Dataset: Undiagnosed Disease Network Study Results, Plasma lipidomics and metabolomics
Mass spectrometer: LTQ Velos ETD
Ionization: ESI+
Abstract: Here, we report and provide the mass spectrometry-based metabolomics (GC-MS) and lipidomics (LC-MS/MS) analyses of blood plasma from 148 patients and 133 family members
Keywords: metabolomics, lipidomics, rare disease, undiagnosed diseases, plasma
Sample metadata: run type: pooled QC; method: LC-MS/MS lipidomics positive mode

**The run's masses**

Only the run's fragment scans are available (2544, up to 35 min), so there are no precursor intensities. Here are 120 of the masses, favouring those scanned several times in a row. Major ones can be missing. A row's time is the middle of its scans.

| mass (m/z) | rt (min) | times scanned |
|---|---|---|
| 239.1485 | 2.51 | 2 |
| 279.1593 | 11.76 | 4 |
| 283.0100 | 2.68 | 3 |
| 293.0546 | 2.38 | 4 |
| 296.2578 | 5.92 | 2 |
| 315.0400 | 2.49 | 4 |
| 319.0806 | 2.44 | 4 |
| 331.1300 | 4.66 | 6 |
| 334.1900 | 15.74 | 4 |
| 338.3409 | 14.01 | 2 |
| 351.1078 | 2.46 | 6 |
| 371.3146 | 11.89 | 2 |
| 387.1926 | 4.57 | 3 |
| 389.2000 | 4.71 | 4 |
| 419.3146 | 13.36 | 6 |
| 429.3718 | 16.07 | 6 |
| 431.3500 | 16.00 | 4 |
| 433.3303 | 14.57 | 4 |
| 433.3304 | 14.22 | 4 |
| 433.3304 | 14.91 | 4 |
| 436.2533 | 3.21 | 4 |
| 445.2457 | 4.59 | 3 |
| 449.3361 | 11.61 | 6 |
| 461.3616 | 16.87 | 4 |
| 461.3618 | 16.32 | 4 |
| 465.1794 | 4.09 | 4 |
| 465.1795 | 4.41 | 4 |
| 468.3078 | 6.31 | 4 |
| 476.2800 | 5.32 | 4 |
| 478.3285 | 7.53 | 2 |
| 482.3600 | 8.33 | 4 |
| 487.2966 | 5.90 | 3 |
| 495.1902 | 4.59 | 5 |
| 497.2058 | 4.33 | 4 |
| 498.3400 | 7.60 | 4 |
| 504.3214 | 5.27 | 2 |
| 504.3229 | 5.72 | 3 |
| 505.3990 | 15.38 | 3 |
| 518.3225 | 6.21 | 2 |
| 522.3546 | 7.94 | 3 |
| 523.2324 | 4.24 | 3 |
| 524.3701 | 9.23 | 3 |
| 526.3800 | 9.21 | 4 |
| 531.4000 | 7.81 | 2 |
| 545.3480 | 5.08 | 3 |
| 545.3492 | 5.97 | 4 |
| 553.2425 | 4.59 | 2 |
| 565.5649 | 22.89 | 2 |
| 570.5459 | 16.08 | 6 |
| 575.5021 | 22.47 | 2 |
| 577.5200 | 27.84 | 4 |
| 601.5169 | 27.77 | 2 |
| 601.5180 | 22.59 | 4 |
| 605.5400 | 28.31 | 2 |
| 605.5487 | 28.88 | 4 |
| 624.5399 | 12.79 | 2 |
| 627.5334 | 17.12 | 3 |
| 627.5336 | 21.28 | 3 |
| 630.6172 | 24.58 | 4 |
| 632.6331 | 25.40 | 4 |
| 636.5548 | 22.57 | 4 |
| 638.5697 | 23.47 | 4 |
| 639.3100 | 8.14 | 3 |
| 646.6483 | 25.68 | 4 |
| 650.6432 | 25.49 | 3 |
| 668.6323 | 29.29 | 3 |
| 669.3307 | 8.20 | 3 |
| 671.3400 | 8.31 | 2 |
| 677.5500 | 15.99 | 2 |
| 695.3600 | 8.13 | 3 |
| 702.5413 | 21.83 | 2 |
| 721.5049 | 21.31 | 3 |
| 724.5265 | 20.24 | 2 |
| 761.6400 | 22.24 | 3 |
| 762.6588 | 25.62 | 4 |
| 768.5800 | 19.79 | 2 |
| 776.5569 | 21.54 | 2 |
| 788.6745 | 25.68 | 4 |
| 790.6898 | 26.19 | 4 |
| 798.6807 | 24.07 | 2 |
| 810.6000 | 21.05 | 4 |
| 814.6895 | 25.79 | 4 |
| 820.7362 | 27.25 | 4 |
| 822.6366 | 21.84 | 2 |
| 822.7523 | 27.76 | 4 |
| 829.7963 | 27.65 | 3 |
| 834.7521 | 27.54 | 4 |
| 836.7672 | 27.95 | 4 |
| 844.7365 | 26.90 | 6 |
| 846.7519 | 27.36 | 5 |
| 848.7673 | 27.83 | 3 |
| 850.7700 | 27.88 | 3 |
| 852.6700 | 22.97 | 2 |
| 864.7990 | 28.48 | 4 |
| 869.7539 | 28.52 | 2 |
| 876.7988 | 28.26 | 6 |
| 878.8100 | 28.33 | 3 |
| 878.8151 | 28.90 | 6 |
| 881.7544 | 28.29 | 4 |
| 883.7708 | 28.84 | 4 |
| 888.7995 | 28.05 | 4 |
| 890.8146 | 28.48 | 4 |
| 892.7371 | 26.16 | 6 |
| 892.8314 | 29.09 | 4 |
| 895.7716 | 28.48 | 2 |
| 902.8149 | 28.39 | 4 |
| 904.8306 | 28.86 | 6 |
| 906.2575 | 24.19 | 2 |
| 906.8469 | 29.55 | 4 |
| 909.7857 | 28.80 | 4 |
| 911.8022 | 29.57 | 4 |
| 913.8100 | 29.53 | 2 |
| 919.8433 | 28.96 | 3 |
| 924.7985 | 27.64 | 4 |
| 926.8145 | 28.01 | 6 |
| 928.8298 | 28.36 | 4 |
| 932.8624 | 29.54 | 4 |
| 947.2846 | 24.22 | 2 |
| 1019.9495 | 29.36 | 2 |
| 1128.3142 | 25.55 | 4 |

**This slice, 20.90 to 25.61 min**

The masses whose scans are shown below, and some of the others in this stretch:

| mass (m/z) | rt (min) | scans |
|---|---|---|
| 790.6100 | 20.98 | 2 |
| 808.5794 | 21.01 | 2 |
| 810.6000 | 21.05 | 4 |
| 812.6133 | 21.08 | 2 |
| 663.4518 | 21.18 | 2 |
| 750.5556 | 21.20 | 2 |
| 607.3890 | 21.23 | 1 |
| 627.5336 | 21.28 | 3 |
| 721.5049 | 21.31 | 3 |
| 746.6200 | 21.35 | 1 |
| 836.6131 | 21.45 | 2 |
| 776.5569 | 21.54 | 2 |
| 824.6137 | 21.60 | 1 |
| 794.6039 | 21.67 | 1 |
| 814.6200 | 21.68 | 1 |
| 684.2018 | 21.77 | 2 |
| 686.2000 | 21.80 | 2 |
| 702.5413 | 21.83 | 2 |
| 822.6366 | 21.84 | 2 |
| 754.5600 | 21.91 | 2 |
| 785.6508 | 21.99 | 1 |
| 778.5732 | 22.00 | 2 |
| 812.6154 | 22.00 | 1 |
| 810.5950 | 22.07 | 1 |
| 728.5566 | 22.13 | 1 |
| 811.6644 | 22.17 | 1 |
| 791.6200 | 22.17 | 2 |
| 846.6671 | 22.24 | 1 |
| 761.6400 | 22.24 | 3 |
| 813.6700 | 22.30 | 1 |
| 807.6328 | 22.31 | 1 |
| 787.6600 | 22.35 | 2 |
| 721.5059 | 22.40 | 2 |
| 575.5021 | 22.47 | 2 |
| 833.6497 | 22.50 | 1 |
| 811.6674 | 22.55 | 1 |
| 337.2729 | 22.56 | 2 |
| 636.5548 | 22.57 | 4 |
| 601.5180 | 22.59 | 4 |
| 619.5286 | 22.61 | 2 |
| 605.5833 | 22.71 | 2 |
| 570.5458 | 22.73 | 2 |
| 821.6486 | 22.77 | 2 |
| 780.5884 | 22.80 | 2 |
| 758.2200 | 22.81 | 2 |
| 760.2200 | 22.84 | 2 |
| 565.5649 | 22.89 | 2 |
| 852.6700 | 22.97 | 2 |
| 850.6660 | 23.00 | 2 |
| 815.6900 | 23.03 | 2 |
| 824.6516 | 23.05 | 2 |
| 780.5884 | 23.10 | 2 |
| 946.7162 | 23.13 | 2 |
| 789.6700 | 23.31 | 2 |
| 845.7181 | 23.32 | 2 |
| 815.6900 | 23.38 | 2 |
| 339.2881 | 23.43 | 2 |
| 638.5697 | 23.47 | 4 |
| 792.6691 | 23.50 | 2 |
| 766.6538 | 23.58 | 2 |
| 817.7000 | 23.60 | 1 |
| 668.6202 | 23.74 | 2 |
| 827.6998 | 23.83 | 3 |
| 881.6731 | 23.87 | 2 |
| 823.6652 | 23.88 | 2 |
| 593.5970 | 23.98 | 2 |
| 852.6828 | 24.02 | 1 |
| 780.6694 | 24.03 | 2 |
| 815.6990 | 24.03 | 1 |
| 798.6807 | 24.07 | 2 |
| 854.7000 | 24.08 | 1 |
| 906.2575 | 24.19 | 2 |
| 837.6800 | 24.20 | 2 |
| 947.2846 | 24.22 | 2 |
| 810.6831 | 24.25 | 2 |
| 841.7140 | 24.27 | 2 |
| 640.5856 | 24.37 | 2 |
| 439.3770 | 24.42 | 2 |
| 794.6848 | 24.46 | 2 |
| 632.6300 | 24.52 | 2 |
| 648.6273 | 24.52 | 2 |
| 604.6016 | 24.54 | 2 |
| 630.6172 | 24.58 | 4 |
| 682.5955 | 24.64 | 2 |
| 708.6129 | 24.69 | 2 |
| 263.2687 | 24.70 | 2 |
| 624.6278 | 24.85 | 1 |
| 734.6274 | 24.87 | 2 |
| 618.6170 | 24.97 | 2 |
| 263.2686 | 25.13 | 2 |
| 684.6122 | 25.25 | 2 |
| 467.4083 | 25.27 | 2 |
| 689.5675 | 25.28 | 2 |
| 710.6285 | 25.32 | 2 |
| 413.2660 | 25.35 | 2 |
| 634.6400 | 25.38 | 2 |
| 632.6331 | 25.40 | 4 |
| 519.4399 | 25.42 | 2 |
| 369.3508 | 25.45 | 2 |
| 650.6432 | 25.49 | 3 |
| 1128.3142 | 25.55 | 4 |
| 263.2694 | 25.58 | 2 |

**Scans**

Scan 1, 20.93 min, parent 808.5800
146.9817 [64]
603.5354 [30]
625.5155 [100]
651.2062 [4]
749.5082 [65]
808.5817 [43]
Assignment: Best ion formula, uncertain: C44H84NNaO8P+. Estimated probability 0.64. Class: Glycerophospholipids.
Assigned peaks:
  146.9817: C2H5NaO4P+
  603.5354: C39H71O4+
  749.5082: C41H75NaO8P+ (loss of C3H9N)
  808.5817: C44H84NNaO8P+ precursor

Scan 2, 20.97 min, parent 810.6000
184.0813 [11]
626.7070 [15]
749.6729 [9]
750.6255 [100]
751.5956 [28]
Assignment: Best ion formula, uncertain: C46H85NO8P+.

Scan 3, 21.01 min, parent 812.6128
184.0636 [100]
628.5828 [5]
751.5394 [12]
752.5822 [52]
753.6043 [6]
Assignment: Best ion formula, uncertain: C46H87NO8P+. A better scan would help confirm this. Estimated probability 0.90.
Assigned peaks:
  628.5828: C45H74N+

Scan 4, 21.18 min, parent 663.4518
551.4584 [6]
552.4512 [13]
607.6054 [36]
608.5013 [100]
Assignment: Ion formula C42H64O4P+; adduct and structure open. A better scan would help confirm this. Some main peaks are unassigned, so the spectrum may be mixed.

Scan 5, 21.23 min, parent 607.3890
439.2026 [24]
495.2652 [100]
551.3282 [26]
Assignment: Likely formula C38H55O4P ([M+H]+, ion C38H56O4P+). Estimated probability 0.88. Class: Organic phosphoric acids and derivatives.
Assigned peaks:
  439.2026: C26H32O4P+ (loss of C12H24)
  495.2652: C30H40O4P+ (loss of C8H16)
  551.3282: C34H48O4P+ (loss of C4H8)
Structure candidates for C38H55O4P [M+H]+, most likely first:
  CC(C)(C)c1ccc(OP(=O)(Oc2ccc(C(C)(C)C)cc2C(C)(C)C)Oc2ccc(C(C)(C)C)cc2C(C)(C)C)cc1 (in silico), p=16%
  (2-tert-butylphenyl) bis(2,4-ditert-butylphenyl) phosphate, CC(C)(C)c1ccc(OP(=O)(Oc2ccccc2C(C)(C)C)Oc2ccc(C(C)(C)C)cc2C(C)(C)C)c(C(C)(C)C)c1, p=4%
  not listed, p=80%

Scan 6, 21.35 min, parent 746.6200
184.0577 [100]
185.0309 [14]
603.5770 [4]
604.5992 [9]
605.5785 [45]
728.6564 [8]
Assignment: Best ion formula, uncertain: C42H86N2O6P+. What was isolated is the M+1 isotope of that ion.

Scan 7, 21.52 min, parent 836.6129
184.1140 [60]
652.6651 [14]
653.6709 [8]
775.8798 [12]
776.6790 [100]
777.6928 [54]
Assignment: Best ion formula, uncertain: C48H87NO8P+. Some main peaks are unassigned, so the spectrum may be mixed.

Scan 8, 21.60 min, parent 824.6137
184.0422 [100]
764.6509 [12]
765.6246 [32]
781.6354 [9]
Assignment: Best ion formula, uncertain: C47H87NO8P+.

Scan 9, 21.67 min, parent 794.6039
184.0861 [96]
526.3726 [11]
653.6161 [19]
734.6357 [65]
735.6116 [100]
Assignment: Best ion formula, uncertain: C46H85NO7P+. A better scan would help confirm this.

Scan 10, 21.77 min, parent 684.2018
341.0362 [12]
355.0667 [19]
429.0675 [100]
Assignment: Likely siloxane background ion. A better scan would help confirm this. Estimated probability 0.93.

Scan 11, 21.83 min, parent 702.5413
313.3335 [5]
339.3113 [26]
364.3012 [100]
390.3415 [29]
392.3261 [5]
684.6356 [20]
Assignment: Best ion formula, uncertain: C39H77NO7P+. A better scan would help confirm this.

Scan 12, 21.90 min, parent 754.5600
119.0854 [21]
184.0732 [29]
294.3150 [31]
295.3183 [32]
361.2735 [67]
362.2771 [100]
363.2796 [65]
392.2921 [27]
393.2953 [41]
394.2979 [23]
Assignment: Fragments with one fitting formula: 119.0854 C9H11+.

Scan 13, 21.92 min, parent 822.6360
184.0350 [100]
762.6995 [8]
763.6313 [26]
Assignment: Best ion formula, uncertain: C48H89NO7P+.

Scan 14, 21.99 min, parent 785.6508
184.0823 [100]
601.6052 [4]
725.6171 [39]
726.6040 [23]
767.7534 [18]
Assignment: Best ion formula, uncertain: C45H90N2O6P+. A better scan would help confirm this.

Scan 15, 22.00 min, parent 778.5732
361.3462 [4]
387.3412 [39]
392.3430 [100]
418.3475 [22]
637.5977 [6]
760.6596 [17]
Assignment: Best ion formula, uncertain: C45H81NO7P+. Estimated probability 0.80. Class: Glycerophospholipids. A better scan would help confirm this.
Assigned peaks:
  361.3462: C25H45O+
  418.3475: C30H44N+

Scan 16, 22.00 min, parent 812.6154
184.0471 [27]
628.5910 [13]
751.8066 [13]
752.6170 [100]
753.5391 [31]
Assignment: Best ion formula, uncertain: C46H87NO8P+. A better scan would help confirm this.

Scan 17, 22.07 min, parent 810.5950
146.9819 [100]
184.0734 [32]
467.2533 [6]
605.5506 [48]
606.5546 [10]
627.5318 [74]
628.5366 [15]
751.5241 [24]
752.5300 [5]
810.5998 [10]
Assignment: Best ion formula, uncertain: C44H86NNaO8P+. A better scan would help confirm this. Estimated probability 0.87.
Assigned peaks:
  146.9819: C2H5NaO4P+
  467.2533: C23H41NaO6P+
  605.5506: C39H73O4+
  751.5241: C41H77NaO8P+ (loss of C3H9N)
  810.5998: C44H86NNaO8P+ precursor

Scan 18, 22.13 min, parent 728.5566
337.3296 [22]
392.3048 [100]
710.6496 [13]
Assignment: Tentatively the lipid PE 36:1 (C41H80NO8P, [M+H-H2O]+). Estimated probability 0.60.

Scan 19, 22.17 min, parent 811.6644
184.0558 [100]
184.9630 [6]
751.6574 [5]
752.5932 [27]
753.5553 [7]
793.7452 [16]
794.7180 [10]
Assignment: Best ion formula, uncertain: C47H92N2O6P+. A better scan would help confirm this. Some main peaks are unassigned, so the spectrum may be mixed.

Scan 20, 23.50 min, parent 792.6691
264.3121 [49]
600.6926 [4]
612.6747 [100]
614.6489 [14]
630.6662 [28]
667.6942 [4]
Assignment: Ion formula C48H90NO7+; adduct and structure open. A better scan would help confirm this.

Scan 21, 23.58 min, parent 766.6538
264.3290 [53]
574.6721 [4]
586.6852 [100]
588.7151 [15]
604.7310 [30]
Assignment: Ion formula C46H88NO7+; adduct and structure open. A better scan would help confirm this. Some main peaks are unassigned, so the spectrum may be mixed.

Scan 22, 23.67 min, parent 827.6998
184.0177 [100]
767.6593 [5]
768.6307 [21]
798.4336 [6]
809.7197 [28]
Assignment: Best ion formula, uncertain: C48H96N2O6P+. A better scan would help confirm this.

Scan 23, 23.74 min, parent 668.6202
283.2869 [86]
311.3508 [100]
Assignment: Best ion formula, uncertain: C41H82NO5+. A better scan would help confirm this.

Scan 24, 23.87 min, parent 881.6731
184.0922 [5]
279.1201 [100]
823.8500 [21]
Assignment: Best ion formula, uncertain: C50H94N2O8P+.

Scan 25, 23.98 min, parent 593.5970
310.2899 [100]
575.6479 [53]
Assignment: Best ion formula, uncertain: C38H77N2O2+. A better scan would help confirm this. Some main peaks are unassigned, so the spectrum may be mixed.

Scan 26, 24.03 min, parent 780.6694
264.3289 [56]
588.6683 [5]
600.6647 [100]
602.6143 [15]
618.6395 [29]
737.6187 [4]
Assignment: Ion formula C47H90NO7+; adduct and structure open. A better scan would help confirm this.

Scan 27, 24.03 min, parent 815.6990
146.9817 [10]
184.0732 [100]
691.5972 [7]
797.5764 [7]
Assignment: Lipid SM 42:1;O2 (C47H95N2O6P, [M+H]+); chains and positions are not fixed. Estimated probability 0.97.
Assigned peaks:
  184.0732: C5H15NO4P+
  691.5972: C40H84O6P+ (loss of C7H12N2)

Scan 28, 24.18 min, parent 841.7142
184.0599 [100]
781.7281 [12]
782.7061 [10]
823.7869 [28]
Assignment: Best ion formula, uncertain: C49H98N2O6P+. A better scan would help confirm this.

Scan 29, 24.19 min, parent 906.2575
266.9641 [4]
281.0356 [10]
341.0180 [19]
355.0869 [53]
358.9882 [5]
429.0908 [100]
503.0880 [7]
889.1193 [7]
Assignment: Likely siloxane background ion. Estimated probability 0.95.

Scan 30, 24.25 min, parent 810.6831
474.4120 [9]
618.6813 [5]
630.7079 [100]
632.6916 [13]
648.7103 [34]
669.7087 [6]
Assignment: Ion formula C48H92NO8+; adduct and structure open. A better scan would help confirm this.

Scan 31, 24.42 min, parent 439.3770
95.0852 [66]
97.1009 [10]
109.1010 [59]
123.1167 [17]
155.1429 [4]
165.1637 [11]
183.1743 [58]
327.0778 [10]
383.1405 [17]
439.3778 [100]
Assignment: Best ion formula, uncertain: C27H51O4+. Estimated probability 0.80. Class: Glycerolipids.
Assigned peaks:
  95.0852: C7H11+
  97.1009: C7H13+
  109.1010: C8H13+
  123.1167: C9H15+
  155.1429: C10H19O+
  165.1637: C12H21+
  183.1743: C12H23O+
  439.3778: C27H51O4+ precursor

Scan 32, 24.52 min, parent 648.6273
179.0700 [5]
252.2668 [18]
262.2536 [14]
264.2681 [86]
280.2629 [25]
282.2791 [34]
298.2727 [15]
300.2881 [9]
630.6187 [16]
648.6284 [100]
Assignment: Lipid: Cer 18:1;O2/24:1 (C42H81NO3, [M+H]+). Double-bond positions are not determined.
Assigned peaks:
  262.2536: C18H32N+
  264.2681: C18H34N+
  280.2629: C18H34NO+
  282.2791: C18H36NO+
  298.2727: C18H36NO2+
  300.2881: C18H38NO2+
  630.6187: C42H80NO2+ (loss of H2O)
  648.6284: C42H82NO3+ precursor

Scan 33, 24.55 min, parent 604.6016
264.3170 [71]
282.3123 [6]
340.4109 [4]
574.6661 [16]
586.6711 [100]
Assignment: Best ion formula, uncertain: C40H78NO2+. A better scan would help confirm this. Some main peaks are unassigned, so the spectrum may be mixed.

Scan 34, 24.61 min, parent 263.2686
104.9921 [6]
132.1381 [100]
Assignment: Best ion formula, uncertain: C14H35N2O2+. Estimated probability 0.74.
Assigned peaks:
  132.1381: C7H18NO+ (loss of C7H17NO)

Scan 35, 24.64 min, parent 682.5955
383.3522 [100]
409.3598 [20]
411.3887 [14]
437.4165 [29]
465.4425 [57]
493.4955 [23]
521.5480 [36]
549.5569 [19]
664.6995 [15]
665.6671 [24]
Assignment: Best ion formula, uncertain: C41H80NO6+.

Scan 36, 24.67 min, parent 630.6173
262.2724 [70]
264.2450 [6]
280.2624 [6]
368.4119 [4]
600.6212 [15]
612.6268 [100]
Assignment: Appears at about the same time as scan 32, and together they fit one molecule, C42H81NO3, as [M+H]+ there and [M+H-H2O]+ here. The ion is then C42H80NO2+.

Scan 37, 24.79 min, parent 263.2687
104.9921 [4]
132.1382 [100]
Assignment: Best ion formula, uncertain: C14H35N2O2+. Estimated probability 0.74.
Assigned peaks:
  132.1382: C7H18NO+ (loss of C7H17NO)

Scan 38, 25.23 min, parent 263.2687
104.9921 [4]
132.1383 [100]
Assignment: Best ion formula, uncertain: C14H35N2O2+. Estimated probability 0.74.
Assigned peaks:
  132.1383: C7H18NO+ (loss of C7H17NO)

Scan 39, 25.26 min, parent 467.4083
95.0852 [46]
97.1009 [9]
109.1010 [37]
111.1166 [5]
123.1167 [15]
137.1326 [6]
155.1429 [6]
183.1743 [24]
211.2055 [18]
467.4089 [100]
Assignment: Best ion formula, uncertain: C29H55O4+. Estimated probability 0.66. Class: Glycerolipids.
Assigned peaks:
  95.0852: C7H11+
  97.1009: C7H13+
  109.1010: C8H13+
  111.1166: C8H15+
  123.1167: C9H15+
  137.1326: C10H17+
  155.1429: C10H19O+
  183.1743: C12H23O+
  211.2055: C14H27O+
  467.4089: C29H55O4+ precursor

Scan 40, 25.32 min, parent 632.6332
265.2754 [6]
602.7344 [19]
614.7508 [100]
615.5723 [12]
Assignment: Likely inorganic or metal-containing ion. A better scan would help confirm this. Estimated probability 0.78.

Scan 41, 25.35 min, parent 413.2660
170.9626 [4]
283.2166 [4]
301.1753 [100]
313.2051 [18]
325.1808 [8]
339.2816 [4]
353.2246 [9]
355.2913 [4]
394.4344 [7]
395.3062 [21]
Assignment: Best ion formula, uncertain: C24H38NaO4+. A better scan would help confirm this.

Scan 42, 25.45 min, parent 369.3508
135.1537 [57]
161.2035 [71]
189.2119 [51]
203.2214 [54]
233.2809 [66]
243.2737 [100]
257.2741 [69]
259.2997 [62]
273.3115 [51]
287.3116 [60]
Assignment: Ion formula C27H45+; adduct and structure open. A better scan would help confirm this. Some main peaks are unassigned, so the spectrum may be mixed.

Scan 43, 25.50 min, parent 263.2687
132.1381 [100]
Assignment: Best ion formula, uncertain: C14H35N2O2+. Estimated probability 0.74.
Assigned peaks:
  132.1381: C7H18NO+ (loss of C7H17NO)

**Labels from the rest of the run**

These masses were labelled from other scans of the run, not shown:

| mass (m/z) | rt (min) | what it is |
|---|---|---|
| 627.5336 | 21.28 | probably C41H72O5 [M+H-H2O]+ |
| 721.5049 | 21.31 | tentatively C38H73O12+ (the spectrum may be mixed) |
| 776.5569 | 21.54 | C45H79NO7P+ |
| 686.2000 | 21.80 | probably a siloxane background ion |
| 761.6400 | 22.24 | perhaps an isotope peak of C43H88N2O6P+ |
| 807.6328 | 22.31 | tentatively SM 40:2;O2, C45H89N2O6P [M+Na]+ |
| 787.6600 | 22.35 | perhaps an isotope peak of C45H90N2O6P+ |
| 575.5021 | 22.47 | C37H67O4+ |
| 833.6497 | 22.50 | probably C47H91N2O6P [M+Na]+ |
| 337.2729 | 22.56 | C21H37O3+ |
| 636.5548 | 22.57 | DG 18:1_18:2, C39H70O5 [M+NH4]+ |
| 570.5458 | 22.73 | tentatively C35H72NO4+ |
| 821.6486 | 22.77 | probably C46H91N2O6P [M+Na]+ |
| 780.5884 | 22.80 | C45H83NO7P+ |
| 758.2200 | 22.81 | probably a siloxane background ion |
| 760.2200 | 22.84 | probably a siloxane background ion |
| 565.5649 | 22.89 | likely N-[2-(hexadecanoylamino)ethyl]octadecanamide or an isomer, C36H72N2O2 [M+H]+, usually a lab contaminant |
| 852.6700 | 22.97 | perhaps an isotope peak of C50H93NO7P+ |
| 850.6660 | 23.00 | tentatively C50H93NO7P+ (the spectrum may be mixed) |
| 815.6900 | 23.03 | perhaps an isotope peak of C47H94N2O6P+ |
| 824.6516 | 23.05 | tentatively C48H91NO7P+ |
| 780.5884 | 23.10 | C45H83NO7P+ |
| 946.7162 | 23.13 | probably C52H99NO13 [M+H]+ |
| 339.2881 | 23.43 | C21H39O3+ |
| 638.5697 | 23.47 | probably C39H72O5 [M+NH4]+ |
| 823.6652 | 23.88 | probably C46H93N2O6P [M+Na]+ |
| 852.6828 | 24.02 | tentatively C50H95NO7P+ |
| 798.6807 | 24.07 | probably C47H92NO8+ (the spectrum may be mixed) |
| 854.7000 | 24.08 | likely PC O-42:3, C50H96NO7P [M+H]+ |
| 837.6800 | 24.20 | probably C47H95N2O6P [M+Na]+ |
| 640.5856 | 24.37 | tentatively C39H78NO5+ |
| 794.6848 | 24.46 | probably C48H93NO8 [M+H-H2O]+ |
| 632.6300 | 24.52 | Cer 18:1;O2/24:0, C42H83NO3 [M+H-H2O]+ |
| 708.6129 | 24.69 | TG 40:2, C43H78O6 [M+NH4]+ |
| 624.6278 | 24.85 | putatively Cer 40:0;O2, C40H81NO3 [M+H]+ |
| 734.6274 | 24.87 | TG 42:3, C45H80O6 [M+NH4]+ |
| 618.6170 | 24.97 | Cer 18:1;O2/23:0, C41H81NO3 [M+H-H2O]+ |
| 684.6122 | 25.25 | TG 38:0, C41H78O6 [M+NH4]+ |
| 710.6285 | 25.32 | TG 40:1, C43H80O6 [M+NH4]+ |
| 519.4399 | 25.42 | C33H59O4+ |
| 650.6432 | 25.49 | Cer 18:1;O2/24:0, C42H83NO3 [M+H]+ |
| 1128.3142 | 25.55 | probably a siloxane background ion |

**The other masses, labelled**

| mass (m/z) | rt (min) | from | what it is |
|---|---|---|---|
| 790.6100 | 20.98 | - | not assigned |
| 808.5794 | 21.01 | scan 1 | tentatively C44H84NNaO8P+ |
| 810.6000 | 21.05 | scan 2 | tentatively C46H85NO8P+ |
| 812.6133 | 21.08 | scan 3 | tentatively C46H87NO8P+ |
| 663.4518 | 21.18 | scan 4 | probably C42H64O4P+ (the spectrum may be mixed) |
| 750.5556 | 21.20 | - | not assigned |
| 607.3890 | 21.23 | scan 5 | probably C38H55O4P [M+H]+ |
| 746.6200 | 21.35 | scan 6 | perhaps an isotope peak of C42H86N2O6P+ |
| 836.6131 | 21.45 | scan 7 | tentatively C48H87NO8P+ (the spectrum may be mixed) |
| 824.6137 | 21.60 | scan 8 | tentatively C47H87NO8P+ |
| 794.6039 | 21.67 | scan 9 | tentatively C46H85NO7P+ |
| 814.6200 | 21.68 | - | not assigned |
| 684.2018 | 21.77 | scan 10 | probably a siloxane background ion |
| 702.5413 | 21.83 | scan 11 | tentatively C39H77NO7P+ |
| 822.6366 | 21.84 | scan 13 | tentatively C48H89NO7P+ |
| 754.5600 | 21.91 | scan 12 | not assigned |
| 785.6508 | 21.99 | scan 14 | tentatively C45H90N2O6P+ |
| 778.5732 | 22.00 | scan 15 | tentatively C45H81NO7P+ |
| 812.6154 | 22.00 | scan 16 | tentatively C46H87NO8P+ |
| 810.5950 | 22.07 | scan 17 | tentatively C44H86NNaO8P+ |
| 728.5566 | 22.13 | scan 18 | tentatively PE 36:1, C41H80NO8P [M+H-H2O]+ |
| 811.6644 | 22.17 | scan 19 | tentatively C47H92N2O6P+ (the spectrum may be mixed) |
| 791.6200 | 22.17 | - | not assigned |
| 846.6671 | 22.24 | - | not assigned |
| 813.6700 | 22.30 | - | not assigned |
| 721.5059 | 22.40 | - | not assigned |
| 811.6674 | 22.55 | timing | probably [M+H]+ of the molecule that gives 833.6497 (C47H91N2O6P) |
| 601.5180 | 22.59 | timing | probably [M+H-H2O]+ of the molecule that gives 636.5548 (DG 18:1_18:2) |
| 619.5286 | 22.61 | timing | probably [M+H]+ of the molecule that gives 636.5548 (DG 18:1_18:2) |
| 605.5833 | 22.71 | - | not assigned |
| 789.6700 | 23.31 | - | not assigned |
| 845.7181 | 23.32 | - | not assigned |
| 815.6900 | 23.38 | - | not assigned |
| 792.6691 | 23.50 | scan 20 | probably C48H90NO7+ |
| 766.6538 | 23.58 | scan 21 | probably C46H88NO7+ (the spectrum may be mixed) |
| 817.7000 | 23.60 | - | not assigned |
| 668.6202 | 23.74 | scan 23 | tentatively C41H82NO5+ |
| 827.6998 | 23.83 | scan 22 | tentatively C48H96N2O6P+ |
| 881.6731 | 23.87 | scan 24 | tentatively C50H94N2O8P+ |
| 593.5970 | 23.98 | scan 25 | tentatively C38H77N2O2+ (the spectrum may be mixed) |
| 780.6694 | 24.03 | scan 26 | probably C47H90NO7+ |
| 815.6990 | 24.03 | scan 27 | SM 42:1;O2, C47H95N2O6P [M+H]+ |
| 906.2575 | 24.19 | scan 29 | probably a siloxane background ion |
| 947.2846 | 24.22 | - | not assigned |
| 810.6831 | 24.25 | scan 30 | probably C48H92NO8+ |
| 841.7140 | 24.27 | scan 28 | tentatively C49H98N2O6P+ |
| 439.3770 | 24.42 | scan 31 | tentatively C27H51O4+ |
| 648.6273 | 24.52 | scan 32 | Cer 18:1;O2/24:1, C42H81NO3 [M+H]+ |
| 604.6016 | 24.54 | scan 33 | tentatively C40H78NO2+ (the spectrum may be mixed) |
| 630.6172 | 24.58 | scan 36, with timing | probably [M+H-H2O]+ of the molecule that gives 648.6273 (Cer 18:1;O2/24:1) |
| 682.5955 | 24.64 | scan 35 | tentatively C41H80NO6+ |
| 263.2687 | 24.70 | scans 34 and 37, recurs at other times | tentatively C14H35N2O2+ (perhaps background, or a peak's tail) |
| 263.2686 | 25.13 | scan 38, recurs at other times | tentatively C14H35N2O2+ (perhaps background, or a peak's tail) |
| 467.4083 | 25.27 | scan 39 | tentatively C29H55O4+ |
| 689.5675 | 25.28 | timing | probably [M+Na]+ of the molecule that gives 684.6122 (TG 38:0) |
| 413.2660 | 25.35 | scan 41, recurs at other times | tentatively C24H38NaO4+ (perhaps background, or a peak's tail) |
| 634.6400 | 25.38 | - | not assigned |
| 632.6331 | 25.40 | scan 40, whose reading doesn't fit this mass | not assigned |
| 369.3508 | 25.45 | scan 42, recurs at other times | probably C27H45+ (the spectrum may be mixed) (perhaps background, or a peak's tail) |
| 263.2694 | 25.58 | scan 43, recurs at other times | tentatively C14H35N2O2+ (perhaps background, or a peak's tail) |

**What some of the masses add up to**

- At 22.50 min, 2 masses probably come from one molecule, C47H91N2O6P: 833.6497 [M+Na]+ and 811.6674 [M+H]+.
- At 22.57 min, 3 masses probably come from one molecule, DG 18:1_18:2 (C39H70O5): 636.5548 [M+NH4]+, 619.5286 [M+H]+ and 601.5180 [M+H-H2O]+.
- At 24.52 min, 2 masses probably come from one molecule, Cer 18:1;O2/24:1 (C42H81NO3): 648.6273 [M+H]+ and 630.6172 [M+H-H2O]+.
- At 25.25 min, 2 masses probably come from one molecule, TG 38:0 (C41H78O6): 684.6122 [M+NH4]+ and 689.5675 [M+Na]+.